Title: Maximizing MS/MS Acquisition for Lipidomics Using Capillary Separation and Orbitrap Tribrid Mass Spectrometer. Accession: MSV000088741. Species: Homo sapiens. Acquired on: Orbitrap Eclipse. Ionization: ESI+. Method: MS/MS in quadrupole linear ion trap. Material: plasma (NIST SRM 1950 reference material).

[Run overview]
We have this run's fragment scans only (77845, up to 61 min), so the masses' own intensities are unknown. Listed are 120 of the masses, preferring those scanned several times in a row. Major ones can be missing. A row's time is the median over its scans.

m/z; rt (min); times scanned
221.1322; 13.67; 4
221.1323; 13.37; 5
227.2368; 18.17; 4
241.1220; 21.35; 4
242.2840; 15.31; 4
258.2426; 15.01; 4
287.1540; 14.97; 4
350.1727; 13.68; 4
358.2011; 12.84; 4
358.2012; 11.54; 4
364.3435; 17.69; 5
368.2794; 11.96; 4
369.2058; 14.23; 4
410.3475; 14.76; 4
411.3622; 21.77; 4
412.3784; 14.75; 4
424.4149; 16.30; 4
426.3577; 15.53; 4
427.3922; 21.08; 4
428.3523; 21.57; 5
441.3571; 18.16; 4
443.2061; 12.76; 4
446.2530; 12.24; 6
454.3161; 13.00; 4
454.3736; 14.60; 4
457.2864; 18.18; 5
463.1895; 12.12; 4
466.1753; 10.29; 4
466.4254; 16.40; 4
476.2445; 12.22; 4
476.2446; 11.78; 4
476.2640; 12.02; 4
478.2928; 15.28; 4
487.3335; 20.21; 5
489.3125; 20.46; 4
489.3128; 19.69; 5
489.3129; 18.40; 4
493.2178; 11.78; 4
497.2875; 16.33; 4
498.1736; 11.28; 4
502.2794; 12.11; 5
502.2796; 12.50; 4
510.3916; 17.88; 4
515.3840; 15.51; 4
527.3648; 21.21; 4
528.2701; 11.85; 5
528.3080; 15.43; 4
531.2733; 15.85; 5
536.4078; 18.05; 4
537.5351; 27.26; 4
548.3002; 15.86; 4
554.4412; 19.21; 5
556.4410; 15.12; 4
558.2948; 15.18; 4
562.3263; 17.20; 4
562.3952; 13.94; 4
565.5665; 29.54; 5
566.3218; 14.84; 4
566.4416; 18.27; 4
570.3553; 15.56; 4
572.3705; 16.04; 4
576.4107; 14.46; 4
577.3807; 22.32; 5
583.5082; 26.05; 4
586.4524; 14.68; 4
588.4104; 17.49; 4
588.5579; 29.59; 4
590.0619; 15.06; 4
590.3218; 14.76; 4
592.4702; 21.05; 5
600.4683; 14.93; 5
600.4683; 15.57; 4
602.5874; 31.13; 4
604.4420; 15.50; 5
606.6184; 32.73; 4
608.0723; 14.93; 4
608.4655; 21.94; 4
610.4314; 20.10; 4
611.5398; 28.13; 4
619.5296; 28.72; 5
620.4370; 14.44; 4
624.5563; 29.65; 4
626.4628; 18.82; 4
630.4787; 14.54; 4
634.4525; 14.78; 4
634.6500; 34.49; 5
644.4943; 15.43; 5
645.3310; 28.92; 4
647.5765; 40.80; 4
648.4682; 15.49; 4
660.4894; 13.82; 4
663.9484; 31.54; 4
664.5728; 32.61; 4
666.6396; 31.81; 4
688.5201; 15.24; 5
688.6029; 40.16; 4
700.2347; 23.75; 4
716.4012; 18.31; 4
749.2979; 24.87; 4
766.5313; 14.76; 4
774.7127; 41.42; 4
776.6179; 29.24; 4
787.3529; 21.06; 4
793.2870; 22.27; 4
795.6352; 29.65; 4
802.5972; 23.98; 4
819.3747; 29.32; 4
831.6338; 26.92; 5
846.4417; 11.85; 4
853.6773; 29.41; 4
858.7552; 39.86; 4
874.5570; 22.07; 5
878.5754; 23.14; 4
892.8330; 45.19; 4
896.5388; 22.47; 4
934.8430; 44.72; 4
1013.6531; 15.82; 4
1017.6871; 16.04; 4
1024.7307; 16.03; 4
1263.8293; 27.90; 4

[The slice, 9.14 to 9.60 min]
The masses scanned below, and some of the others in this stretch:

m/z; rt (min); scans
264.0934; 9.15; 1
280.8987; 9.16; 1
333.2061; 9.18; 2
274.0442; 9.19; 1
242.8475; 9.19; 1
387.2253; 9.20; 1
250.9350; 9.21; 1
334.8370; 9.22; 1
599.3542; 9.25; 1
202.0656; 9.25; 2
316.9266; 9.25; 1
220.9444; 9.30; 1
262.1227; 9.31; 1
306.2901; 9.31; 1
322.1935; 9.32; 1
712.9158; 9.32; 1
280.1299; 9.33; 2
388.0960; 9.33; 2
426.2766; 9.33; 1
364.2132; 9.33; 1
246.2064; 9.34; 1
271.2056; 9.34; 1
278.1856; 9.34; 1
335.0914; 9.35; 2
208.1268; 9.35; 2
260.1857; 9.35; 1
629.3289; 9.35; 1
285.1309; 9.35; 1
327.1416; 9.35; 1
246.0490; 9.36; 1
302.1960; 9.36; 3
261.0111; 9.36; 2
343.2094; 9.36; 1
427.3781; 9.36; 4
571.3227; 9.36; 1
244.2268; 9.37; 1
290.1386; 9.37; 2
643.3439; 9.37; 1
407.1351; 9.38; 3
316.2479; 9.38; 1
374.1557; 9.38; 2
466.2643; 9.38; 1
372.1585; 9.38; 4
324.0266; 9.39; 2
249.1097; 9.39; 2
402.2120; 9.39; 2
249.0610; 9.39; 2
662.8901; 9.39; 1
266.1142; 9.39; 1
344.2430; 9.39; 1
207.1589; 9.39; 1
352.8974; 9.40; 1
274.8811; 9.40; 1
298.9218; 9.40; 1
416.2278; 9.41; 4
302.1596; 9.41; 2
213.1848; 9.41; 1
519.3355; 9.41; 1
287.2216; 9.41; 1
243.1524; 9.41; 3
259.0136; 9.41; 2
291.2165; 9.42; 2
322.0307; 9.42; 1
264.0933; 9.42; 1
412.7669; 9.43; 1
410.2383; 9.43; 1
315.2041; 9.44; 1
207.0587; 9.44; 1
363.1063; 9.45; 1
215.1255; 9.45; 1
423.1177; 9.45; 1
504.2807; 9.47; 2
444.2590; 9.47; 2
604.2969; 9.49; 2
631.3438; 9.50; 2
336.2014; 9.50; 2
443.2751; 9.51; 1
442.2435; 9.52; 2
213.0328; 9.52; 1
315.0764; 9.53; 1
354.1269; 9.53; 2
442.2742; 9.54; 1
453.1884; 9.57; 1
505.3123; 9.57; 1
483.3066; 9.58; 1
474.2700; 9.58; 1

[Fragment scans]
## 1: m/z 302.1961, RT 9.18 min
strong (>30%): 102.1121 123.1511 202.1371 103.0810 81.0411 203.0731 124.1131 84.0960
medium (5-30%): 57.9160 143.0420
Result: Tentative composition C15H28NO5+. Much of the strong signal is not assigned to this ion.

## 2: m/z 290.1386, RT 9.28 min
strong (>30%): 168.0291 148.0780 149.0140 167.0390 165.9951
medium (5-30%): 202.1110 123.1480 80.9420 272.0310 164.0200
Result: Tentative composition C16H20NO4+. Much of the strong signal is not assigned to this ion.

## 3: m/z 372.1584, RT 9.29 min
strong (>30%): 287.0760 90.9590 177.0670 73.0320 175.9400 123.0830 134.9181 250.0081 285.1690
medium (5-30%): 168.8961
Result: Composition C19H23ClN5O+; not identified further. This scan alone may not settle the call. Much of the strong signal is not assigned to this ion.

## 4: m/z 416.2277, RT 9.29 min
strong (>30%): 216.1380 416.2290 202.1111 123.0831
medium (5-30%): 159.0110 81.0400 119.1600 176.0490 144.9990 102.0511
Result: Composition C20H34NO8+; not identified further. This scan alone may not settle the call.

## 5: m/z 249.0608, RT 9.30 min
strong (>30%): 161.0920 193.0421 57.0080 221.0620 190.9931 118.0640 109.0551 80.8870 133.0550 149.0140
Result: No formula scored well. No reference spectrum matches.

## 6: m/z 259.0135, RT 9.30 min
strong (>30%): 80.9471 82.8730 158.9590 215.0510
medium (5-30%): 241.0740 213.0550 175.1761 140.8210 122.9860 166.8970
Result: No formula scored well. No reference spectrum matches.

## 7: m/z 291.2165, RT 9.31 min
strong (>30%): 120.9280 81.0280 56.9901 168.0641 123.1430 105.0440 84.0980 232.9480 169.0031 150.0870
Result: No formula scored well. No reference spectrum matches.

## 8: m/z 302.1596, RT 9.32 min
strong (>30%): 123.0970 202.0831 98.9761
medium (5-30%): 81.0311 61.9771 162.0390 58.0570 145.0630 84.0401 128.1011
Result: Composition C14H24NO6+; not identified further. This scan alone may not settle the call.

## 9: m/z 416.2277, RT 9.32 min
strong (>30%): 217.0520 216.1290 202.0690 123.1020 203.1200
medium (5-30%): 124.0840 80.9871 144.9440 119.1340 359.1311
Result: Composition C20H34NO8+; not identified further. This scan alone may not settle the call. Much of the strong signal is not assigned to this ion.

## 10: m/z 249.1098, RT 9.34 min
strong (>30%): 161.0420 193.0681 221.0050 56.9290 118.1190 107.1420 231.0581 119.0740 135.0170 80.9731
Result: Composition C12H18NaO4+; not identified further. This ion alone may not settle the call.

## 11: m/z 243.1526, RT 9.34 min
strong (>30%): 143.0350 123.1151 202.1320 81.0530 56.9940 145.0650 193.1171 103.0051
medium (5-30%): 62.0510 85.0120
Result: Tentative composition C12H23N2OS+. This scan alone may not settle the call. Much of the strong signal is not assigned to this ion.

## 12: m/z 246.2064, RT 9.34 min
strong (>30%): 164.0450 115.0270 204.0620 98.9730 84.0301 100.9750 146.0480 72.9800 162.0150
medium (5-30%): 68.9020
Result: Tentative composition C13H28NO3+. Much of the strong signal is not assigned to this ion.

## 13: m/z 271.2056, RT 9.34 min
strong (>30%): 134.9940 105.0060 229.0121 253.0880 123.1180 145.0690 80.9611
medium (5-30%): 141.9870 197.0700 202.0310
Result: No formula scored well. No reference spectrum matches.

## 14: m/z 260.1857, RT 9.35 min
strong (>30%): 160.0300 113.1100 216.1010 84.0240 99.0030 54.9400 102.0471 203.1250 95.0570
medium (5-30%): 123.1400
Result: Tentative composition C13H26NO4+. Much of the strong signal is not assigned to this ion.

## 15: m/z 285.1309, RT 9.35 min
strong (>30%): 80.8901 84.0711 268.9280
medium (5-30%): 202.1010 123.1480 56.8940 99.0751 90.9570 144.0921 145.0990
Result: No formula scored well. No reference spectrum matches.

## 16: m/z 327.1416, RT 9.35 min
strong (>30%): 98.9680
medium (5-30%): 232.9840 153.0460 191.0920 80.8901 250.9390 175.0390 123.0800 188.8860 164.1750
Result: No formula scored well. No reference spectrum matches.

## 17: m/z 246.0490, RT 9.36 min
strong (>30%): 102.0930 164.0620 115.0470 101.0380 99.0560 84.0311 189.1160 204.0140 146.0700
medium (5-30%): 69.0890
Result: No formula scored well. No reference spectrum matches.

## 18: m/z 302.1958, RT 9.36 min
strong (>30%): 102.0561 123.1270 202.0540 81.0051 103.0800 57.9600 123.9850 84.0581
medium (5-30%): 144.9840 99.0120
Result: Tentative composition C15H28NO5+. This scan alone may not settle the call. Much of the strong signal is not assigned to this ion.

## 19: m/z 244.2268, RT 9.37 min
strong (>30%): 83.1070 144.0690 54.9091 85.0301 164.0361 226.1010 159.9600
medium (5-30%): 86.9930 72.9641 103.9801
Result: Tentative composition C14H30NO2+. Much of the strong signal is not assigned to this ion.

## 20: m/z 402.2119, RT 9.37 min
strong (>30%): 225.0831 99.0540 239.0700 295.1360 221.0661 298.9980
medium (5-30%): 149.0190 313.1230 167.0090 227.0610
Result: Likely siloxane background ion. This scan alone may not settle the call. Estimated probability 0.93.

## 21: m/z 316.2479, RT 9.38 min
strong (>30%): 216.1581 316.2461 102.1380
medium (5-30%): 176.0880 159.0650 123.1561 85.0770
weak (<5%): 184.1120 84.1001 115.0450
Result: Tentative composition C17H34NO4+. Estimated probability 0.71.
Fragment ions:
- 159.0650 C7H11O4+
- 216.1581 C11H22NO3+
- 316.2461 C17H34NO4+ precursor

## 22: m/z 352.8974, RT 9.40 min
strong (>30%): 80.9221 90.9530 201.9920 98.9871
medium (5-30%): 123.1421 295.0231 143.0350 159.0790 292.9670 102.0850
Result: Likely inorganic or metal-containing ion. This scan alone may not settle the call. Estimated probability 0.77.

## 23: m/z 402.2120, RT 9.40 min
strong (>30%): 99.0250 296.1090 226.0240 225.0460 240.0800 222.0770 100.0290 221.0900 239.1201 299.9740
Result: Likely siloxane background ion. This scan alone may not settle the call. Estimated probability 0.93.

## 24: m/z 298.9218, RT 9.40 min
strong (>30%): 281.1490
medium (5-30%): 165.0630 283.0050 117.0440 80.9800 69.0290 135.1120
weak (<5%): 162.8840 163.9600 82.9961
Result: No formula scored well. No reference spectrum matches.

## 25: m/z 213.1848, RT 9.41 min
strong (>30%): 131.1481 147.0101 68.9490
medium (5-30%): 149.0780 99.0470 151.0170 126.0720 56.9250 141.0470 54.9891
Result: Tentative composition C13H25O2+. Much of the strong signal is not assigned to this ion.

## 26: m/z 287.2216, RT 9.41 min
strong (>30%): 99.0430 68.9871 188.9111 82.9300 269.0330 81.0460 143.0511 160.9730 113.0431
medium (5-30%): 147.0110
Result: Composition C16H31O4+; not identified further. Much of the strong signal is not assigned to this ion.

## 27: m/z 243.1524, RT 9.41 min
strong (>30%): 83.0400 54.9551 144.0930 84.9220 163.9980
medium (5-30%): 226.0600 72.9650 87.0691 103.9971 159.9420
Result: Tentative composition C12H23N2OS+. This scan alone may not settle the call. Much of the strong signal is not assigned to this ion.

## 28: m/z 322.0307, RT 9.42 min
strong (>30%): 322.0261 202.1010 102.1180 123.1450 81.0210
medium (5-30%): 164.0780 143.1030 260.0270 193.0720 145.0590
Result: No formula scored well. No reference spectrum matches.

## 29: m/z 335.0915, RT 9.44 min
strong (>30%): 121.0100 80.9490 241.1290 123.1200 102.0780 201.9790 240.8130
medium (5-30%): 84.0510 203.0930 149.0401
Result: Tentative composition C20H15O5+. This scan alone may not settle the call.

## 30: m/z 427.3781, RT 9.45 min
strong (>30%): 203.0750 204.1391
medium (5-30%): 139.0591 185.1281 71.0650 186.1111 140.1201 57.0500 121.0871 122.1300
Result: Composition C26H51O4+; not identified further. This scan alone may not settle the call. Much of the strong signal is not assigned to this ion.

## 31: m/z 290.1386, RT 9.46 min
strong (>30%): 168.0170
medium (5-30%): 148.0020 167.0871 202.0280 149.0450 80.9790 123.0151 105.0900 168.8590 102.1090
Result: Composition C16H20NO4+; not identified further. This scan alone may not settle the call. Much of the strong signal is not assigned to this ion.

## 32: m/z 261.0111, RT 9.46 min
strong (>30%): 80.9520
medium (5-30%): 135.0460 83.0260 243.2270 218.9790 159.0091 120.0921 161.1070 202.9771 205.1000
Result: No formula scored well. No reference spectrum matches.

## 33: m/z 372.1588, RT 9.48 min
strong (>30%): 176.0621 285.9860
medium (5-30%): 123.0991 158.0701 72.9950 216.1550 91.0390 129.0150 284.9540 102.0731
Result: Composition C19H23ClN5O+; not identified further. This scan alone may not settle the call.

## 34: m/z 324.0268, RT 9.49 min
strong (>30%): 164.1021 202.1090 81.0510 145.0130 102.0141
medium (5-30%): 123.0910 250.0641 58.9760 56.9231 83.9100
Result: No formula scored well. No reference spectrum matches.

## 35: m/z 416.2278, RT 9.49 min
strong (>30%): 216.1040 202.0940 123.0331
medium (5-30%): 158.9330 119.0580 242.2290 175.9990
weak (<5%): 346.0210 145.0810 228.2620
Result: Composition C20H34NO8+; not identified further. This scan alone may not settle the call.

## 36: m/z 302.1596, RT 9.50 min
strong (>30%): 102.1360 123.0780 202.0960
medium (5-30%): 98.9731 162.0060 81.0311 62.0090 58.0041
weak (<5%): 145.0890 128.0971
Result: Composition C14H24NO6+; not identified further. This scan alone may not settle the call. Much of the strong signal is not assigned to this ion.

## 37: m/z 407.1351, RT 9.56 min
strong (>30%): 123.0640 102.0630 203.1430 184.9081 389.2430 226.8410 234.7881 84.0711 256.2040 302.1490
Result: No formula scored well. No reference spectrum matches.

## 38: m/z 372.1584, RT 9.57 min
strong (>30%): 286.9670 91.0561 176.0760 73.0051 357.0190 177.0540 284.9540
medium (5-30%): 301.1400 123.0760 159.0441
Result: Tentative composition C19H23ClN5O+. Much of the strong signal is not assigned to this ion.

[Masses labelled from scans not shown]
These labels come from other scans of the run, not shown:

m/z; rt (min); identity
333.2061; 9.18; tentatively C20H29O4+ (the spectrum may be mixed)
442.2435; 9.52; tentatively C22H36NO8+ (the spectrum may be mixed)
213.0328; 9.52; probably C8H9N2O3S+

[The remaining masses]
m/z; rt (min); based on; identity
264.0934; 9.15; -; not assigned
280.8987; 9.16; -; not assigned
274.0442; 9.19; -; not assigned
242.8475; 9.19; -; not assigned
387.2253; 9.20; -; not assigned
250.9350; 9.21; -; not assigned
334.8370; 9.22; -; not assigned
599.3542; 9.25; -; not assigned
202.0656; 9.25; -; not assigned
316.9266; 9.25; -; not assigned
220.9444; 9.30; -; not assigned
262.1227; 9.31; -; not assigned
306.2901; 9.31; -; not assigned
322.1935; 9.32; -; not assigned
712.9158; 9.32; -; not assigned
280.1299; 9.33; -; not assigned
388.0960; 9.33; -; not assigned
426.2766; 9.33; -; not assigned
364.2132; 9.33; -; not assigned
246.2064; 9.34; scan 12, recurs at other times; tentatively C13H28NO3+ (the spectrum may be mixed) (perhaps background, or a peak's tail)
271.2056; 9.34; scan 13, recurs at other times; not assigned (perhaps background, or a peak's tail)
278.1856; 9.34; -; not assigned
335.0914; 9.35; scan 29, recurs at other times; tentatively C20H15O5+ (perhaps background, or a peak's tail)
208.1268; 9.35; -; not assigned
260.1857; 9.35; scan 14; tentatively C13H26NO4+ (the spectrum may be mixed)
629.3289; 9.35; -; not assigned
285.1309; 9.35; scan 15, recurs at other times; not assigned (perhaps background, or a peak's tail)
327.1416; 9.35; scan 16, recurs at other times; not assigned (perhaps background, or a peak's tail)
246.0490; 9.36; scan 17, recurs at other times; not assigned (perhaps background, or a peak's tail)
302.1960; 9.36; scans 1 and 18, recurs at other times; tentatively C15H28NO5+ (the spectrum may be mixed) (perhaps background, or a peak's tail)
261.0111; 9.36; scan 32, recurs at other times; not assigned (perhaps background, or a peak's tail)
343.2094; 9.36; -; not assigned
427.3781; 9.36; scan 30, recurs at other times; probably C26H51O4+ (the spectrum may be mixed) (perhaps background, or a peak's tail)
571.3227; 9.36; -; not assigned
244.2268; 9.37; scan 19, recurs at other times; tentatively C14H30NO2+ (the spectrum may be mixed) (perhaps background, or a peak's tail)
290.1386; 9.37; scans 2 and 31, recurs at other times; tentatively C16H20NO4+ (the spectrum may be mixed) (perhaps background, or a peak's tail)
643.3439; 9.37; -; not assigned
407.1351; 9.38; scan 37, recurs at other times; not assigned (perhaps background, or a peak's tail)
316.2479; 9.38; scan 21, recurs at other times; tentatively C17H34NO4+ (perhaps background, or a peak's tail)
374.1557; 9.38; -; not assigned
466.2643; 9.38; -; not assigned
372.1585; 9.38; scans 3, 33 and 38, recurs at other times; probably C19H23ClN5O+ (the spectrum may be mixed) (perhaps background, or a peak's tail)
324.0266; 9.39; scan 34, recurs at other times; not assigned (perhaps background, or a peak's tail)
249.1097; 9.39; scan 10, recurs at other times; probably C12H18NaO4+ (perhaps background, or a peak's tail)
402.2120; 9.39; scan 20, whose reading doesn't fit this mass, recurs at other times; not assigned (perhaps background, or a peak's tail)
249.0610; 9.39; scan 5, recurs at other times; not assigned (perhaps background, or a peak's tail)
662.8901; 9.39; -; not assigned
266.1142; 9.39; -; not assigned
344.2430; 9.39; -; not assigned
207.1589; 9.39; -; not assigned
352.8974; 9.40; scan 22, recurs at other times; probably an inorganic or metal-containing ion (perhaps background, or a peak's tail)
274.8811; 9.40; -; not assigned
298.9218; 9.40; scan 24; not assigned
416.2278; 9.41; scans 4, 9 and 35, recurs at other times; probably C20H34NO8+ (perhaps background, or a peak's tail)
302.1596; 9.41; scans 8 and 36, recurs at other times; probably C14H24NO6+ (perhaps background, or a peak's tail)
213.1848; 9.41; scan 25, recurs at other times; tentatively C13H25O2+ (the spectrum may be mixed) (perhaps background, or a peak's tail)
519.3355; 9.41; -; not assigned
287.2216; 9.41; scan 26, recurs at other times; probably C16H31O4+ (the spectrum may be mixed) (perhaps background, or a peak's tail)
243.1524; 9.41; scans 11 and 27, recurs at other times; tentatively C12H23N2OS+ (the spectrum may be mixed) (perhaps background, or a peak's tail)
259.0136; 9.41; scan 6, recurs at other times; not assigned (perhaps background, or a peak's tail)
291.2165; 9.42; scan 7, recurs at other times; not assigned (perhaps background, or a peak's tail)
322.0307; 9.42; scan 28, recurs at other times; not assigned (perhaps background, or a peak's tail)
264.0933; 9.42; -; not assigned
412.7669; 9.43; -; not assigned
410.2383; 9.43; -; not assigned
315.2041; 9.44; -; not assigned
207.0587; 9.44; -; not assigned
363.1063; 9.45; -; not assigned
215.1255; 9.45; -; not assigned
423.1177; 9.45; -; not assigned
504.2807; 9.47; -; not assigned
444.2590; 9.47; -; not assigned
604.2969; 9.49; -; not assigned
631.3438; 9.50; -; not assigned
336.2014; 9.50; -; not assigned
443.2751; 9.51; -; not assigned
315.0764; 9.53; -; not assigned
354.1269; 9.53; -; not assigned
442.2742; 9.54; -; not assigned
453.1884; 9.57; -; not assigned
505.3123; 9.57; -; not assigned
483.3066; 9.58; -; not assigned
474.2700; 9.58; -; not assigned